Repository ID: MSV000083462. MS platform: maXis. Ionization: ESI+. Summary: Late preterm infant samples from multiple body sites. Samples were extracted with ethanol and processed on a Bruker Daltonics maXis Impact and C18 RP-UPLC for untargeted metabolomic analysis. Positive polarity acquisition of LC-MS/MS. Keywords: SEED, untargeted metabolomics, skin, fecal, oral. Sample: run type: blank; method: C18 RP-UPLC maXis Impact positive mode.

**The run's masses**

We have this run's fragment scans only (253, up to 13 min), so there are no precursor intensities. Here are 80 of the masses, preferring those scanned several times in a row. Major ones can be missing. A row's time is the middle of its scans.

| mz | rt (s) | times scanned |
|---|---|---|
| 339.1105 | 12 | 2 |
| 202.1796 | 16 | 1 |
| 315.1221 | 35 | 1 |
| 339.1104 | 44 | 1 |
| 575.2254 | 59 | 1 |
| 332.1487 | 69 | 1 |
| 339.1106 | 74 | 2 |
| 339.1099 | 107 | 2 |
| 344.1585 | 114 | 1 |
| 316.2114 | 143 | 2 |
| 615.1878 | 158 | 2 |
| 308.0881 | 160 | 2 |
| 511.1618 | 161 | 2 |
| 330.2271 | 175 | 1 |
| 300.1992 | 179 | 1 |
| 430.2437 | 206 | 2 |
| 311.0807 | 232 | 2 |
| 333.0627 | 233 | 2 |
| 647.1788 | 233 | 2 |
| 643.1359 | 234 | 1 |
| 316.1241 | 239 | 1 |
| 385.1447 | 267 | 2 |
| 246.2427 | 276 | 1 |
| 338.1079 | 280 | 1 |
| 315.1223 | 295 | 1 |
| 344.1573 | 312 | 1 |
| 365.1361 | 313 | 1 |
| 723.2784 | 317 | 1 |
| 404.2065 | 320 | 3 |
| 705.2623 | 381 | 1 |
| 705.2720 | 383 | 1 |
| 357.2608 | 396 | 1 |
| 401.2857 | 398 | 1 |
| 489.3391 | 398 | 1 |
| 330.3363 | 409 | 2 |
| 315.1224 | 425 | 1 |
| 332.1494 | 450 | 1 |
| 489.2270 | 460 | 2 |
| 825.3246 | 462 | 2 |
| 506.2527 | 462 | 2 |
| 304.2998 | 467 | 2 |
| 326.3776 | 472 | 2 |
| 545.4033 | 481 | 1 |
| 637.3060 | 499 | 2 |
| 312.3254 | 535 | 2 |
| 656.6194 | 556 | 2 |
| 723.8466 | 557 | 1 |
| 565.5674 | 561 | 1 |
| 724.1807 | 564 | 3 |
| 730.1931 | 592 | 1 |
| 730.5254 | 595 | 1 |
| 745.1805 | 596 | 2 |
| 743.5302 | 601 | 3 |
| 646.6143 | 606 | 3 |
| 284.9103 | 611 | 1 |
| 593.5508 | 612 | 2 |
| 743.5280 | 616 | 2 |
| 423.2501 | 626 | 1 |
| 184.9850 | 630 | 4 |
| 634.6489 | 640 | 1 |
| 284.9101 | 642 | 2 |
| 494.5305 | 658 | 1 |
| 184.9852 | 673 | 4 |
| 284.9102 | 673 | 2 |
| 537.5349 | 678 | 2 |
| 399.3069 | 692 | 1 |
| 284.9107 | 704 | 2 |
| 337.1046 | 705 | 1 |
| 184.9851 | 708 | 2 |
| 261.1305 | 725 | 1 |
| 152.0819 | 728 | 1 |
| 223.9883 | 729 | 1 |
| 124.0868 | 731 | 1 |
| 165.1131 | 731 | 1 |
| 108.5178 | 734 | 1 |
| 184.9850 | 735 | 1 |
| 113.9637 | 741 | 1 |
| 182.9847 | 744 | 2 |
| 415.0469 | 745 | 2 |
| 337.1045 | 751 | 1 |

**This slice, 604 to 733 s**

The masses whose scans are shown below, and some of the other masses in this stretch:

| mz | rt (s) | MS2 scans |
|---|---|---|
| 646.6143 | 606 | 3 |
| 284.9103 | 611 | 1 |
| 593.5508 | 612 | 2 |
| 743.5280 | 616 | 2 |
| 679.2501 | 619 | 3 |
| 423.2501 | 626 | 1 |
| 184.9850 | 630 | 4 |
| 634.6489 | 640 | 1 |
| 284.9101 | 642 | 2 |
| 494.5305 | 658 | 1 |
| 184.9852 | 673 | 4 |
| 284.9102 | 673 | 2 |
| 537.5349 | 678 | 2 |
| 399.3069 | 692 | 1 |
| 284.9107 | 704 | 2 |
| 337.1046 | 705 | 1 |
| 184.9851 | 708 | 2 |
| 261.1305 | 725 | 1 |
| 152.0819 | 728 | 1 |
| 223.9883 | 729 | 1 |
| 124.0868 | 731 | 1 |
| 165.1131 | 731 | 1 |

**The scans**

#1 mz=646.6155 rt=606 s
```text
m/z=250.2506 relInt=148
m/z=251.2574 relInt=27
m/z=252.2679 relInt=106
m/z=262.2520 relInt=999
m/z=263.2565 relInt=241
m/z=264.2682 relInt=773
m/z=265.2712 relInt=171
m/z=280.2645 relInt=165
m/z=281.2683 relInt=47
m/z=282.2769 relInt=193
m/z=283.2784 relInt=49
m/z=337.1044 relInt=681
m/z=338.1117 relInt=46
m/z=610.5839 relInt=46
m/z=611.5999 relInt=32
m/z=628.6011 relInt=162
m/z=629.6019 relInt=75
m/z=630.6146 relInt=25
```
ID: [M+H]+ of Cer 42:3;O2, C42H79NO3 (rule-based lipid annotation). Sum composition; the individual chains are not resolved.

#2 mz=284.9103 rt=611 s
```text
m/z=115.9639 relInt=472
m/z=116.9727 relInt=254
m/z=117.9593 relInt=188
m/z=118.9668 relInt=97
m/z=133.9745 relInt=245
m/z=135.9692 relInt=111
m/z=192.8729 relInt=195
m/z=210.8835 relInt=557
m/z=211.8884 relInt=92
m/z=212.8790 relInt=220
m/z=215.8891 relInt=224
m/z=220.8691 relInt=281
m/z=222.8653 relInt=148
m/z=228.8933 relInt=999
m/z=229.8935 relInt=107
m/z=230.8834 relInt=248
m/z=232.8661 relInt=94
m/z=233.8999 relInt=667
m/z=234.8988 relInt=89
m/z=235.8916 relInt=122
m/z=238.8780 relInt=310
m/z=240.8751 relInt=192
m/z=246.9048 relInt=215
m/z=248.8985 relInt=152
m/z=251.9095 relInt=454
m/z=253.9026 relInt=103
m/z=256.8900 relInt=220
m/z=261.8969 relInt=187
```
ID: Reads as inorganic or metal-containing ion. Estimated probability 0.80.

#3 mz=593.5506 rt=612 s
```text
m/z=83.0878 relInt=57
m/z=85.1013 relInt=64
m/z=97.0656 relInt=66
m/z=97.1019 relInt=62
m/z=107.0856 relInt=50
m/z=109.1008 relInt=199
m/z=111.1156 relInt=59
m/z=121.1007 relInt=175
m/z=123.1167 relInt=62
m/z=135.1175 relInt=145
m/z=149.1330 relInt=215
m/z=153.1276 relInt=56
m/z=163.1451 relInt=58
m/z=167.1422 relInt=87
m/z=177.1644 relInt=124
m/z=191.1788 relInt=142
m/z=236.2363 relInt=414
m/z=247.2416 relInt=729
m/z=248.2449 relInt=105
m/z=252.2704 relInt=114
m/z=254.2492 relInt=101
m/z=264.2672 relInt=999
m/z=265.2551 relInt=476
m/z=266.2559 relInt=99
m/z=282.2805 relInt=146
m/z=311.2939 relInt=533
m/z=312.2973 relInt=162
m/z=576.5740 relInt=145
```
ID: Ion formula C38H73O4+; adduct and structure open. Estimated probability 0.97. Class: Fatty Acyls. This scan alone may not settle the call.

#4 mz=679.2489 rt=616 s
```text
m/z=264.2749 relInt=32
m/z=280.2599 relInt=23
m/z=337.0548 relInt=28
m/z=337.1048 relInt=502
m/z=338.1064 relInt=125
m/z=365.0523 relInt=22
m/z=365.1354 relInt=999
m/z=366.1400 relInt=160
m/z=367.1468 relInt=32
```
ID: Candidate ion formulas, none certain: C29H43O18+, score 0.21. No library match.

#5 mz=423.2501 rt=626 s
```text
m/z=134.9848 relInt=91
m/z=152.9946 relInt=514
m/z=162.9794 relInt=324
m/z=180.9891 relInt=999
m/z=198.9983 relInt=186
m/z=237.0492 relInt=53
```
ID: Ion C20H40O7P+, likely [M+H]+ of C20H39O7P; structure open. This scan alone may not settle the call. Estimated probability 0.84.
Possible structures for C20H39O7P [M+H]+ (probability): dibutyl 2-dibutoxyphosphorylbutanedioate, CCCCOC(=O)CC(C(=O)OCCCC)P(=O)(OCCCC)OCCCC 0.30; (1,4-dioctoxy-1,4-dioxobutan-2-yl)phosphonic acid, CCCCCCCCOC(=O)CC(C(=O)OCCCCCCCC)P(=O)(O)O 0.11; none of these 0.59

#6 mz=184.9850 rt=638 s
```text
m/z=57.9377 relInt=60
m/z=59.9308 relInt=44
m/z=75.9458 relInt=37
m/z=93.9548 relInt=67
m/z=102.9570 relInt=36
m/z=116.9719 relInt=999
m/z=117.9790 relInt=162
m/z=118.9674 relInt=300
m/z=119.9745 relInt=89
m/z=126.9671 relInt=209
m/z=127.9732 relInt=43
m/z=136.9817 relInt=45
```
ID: Reads as inorganic or metal-containing ion. Estimated probability 0.80.

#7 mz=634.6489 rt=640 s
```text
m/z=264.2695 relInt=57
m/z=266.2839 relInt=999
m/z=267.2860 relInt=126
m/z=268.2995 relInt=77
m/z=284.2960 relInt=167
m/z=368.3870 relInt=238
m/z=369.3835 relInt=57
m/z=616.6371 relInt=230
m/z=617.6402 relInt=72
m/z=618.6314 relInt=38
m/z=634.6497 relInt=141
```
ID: Ion formula C42H84NO2+; adduct and structure open. Estimated probability 0.99.

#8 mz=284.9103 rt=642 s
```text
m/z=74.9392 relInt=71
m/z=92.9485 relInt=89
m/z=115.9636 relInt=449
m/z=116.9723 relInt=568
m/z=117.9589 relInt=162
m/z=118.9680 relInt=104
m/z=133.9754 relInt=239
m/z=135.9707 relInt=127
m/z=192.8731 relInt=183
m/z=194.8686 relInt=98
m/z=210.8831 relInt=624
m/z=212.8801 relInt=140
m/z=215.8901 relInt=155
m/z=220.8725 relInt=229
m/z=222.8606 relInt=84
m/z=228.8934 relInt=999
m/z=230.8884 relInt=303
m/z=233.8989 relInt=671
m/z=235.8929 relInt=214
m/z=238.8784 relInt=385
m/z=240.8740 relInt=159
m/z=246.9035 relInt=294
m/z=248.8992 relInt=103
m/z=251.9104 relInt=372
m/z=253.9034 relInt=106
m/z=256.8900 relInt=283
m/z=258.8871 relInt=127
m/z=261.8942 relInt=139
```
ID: Reads as inorganic or metal-containing ion. Estimated probability 0.80.

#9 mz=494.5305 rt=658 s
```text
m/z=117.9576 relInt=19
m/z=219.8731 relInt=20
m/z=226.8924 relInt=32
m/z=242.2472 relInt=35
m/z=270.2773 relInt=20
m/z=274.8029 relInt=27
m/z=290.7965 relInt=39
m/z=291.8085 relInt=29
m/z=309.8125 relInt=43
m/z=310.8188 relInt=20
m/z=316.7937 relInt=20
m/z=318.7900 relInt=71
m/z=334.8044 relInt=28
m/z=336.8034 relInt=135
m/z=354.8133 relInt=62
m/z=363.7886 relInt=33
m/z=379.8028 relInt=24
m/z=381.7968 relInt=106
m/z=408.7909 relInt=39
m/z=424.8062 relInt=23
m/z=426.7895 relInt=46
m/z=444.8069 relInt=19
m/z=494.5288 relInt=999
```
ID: Reads as inorganic or metal-containing ion. Estimated probability 0.80.

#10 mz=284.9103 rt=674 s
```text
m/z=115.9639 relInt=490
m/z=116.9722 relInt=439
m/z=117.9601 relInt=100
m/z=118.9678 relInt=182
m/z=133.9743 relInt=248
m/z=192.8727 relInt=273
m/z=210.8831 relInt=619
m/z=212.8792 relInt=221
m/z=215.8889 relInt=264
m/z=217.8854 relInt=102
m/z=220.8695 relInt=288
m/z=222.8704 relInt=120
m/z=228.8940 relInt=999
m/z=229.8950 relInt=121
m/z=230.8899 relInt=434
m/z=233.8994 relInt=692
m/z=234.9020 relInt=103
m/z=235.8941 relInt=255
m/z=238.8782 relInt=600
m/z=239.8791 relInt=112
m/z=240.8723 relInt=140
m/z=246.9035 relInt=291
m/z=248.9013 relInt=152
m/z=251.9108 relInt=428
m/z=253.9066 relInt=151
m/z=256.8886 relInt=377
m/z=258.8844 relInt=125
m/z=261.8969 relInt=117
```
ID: Reads as inorganic or metal-containing ion. Estimated probability 0.80.

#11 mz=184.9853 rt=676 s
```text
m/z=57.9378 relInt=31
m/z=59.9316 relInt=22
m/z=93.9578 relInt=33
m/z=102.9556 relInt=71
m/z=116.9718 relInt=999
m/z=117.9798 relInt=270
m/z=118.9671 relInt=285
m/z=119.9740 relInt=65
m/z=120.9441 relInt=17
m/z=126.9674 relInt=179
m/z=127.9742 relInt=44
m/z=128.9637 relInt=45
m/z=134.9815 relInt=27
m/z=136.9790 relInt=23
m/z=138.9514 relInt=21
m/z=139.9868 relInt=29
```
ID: Reads as inorganic or metal-containing ion. Estimated probability 0.80.

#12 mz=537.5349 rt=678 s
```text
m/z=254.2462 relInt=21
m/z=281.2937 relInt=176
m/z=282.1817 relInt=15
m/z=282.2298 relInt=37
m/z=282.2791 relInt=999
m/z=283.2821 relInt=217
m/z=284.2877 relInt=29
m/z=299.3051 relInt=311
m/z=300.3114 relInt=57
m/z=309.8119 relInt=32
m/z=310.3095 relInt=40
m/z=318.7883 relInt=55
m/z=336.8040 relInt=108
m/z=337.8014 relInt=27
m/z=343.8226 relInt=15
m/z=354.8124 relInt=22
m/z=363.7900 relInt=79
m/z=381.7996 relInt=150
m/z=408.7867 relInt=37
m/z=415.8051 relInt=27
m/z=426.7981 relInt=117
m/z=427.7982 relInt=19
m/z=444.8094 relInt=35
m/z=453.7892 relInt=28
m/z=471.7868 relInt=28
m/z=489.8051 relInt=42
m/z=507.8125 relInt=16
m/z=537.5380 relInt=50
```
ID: Tentatively N-[2-(hexadecanoylamino)ethyl]hexadecanamide, CCCCCCCCCCCCCCCC(=O)NCCNC(=O)CCCCCCCCCCCCCCC or a related isomer (C34H68N2O2, [M+H]+). This scan alone may not settle the call. Estimated probability 0.53.

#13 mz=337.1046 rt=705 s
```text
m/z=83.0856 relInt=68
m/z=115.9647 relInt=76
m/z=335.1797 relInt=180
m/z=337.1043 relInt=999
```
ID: Tentative composition C27H13+. May be an in-source fragment.

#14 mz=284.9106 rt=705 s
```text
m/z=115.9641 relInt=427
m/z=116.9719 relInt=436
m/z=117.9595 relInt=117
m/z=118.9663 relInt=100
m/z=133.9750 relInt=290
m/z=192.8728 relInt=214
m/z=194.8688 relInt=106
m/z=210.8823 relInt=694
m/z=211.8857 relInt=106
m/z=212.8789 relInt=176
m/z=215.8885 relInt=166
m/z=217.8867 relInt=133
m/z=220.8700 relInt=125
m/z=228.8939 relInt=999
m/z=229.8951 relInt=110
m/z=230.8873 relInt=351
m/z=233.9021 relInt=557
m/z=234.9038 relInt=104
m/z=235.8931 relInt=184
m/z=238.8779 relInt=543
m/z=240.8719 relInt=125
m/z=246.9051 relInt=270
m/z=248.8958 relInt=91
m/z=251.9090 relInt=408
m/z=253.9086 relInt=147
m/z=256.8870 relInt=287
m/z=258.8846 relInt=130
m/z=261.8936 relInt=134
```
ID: Reads as inorganic or metal-containing ion. Estimated probability 0.80.

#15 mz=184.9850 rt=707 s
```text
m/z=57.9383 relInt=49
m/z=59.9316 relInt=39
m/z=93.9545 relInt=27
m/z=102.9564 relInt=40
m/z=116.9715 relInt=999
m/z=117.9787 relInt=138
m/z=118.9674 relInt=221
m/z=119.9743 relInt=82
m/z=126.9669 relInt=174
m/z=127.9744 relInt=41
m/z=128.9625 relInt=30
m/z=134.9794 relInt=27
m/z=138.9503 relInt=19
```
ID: Reads as inorganic or metal-containing ion. Estimated probability 0.80.

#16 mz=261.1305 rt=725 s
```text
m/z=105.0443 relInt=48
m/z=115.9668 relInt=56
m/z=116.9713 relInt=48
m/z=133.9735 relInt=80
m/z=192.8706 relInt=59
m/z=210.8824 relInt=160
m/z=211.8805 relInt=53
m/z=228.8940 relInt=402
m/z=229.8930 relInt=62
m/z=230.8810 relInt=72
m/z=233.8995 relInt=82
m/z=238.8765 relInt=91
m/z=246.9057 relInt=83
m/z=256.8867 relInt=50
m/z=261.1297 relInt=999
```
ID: Reads as inorganic or metal-containing ion. Estimated probability 0.80.

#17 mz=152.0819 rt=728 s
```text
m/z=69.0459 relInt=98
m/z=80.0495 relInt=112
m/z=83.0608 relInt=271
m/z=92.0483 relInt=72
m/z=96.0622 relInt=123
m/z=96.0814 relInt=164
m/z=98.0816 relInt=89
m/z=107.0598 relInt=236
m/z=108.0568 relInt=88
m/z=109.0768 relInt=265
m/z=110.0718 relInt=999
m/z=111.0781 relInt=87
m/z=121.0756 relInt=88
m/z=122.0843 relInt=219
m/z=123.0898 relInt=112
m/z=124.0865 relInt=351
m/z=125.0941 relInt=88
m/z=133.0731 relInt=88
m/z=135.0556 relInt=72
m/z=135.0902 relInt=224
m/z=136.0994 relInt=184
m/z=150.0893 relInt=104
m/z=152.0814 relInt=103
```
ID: Losses from the precursor: CO to 124.0865, C2H2O to 110.0718, HNCO to 109.0768, CH3NO to 107.0598. Ion C7H10N3O+, likely [M+H]+ of C7H9N3O; structure open. Estimated probability 0.86.
Possible structures for C7H11N3O2 [M+H-H2O]+ (probability): 1-Methyl-L-histidine, Cn1cnc(CC(N)C(=O)O)c1 0.17; none of these 0.83

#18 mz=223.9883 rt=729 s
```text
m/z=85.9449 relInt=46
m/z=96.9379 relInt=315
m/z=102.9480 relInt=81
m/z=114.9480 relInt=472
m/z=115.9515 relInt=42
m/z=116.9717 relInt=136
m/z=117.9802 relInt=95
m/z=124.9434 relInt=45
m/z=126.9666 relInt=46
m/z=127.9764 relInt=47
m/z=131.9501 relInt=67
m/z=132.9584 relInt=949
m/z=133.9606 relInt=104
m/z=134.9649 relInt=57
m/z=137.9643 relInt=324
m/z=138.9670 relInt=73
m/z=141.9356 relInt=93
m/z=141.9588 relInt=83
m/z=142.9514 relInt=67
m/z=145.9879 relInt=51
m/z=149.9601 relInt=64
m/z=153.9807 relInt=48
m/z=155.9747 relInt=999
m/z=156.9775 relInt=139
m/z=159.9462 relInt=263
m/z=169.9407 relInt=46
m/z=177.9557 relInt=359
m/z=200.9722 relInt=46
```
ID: Reads as inorganic or metal-containing ion. Estimated probability 0.80.

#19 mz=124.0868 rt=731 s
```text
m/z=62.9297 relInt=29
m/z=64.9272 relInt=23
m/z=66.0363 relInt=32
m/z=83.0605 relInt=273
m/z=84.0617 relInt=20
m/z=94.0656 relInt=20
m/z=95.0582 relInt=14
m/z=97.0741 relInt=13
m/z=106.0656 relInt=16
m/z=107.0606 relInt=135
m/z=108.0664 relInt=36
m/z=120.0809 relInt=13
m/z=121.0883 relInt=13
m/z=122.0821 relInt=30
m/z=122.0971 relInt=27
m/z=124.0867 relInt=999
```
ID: Ion formula C6H10N3+; adduct and structure open. Estimated probability 1.00. Class: Diazines.

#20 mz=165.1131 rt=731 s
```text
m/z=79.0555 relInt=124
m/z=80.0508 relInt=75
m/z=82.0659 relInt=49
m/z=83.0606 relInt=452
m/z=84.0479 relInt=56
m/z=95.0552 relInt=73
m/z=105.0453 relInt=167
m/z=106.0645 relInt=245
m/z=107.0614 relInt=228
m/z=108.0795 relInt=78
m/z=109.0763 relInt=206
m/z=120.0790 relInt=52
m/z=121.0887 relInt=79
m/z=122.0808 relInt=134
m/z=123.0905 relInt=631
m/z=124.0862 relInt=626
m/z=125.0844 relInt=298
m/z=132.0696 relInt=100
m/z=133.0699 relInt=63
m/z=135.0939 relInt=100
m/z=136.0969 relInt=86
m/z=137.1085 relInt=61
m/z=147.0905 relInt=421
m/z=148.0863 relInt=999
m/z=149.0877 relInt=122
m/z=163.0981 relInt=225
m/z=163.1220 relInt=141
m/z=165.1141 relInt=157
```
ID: Tentative composition C8H13N4+. Estimated probability 0.81.

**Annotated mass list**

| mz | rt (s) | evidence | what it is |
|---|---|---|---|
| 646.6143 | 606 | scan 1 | Cer 42:3;O2, C42H79NO3 [M+H]+ |
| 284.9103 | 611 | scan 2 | probably an inorganic or metal-containing ion |
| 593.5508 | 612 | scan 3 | probably C38H73O4+ |
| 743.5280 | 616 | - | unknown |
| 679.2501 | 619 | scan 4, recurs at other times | unknown (perhaps background, or a peak's tail) |
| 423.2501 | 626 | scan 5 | probably C20H39O7P [M+H]+ |
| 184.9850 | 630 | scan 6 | probably an inorganic or metal-containing ion |
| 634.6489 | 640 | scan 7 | C42H84NO2+ |
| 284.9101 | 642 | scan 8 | probably an inorganic or metal-containing ion |
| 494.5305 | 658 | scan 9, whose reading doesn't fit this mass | unknown |
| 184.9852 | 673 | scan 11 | probably an inorganic or metal-containing ion |
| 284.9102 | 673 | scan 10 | probably an inorganic or metal-containing ion |
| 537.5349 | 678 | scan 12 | tentatively N-[2-(hexadecanoylamino)ethyl]hexadecanamide or an isomer, C34H68N2O2 [M+H]+, usually a lab contaminant |
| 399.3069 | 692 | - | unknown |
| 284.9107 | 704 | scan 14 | probably an inorganic or metal-containing ion |
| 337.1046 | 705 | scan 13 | tentatively C27H13+ |
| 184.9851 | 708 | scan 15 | probably an inorganic or metal-containing ion |
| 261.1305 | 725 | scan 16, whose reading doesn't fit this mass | unknown |
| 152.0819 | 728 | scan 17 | probably C7H9N3O [M+H]+ |
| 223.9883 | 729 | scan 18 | probably an inorganic or metal-containing ion |
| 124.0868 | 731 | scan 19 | C6H10N3+ |
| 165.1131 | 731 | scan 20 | tentatively C8H13N4+ |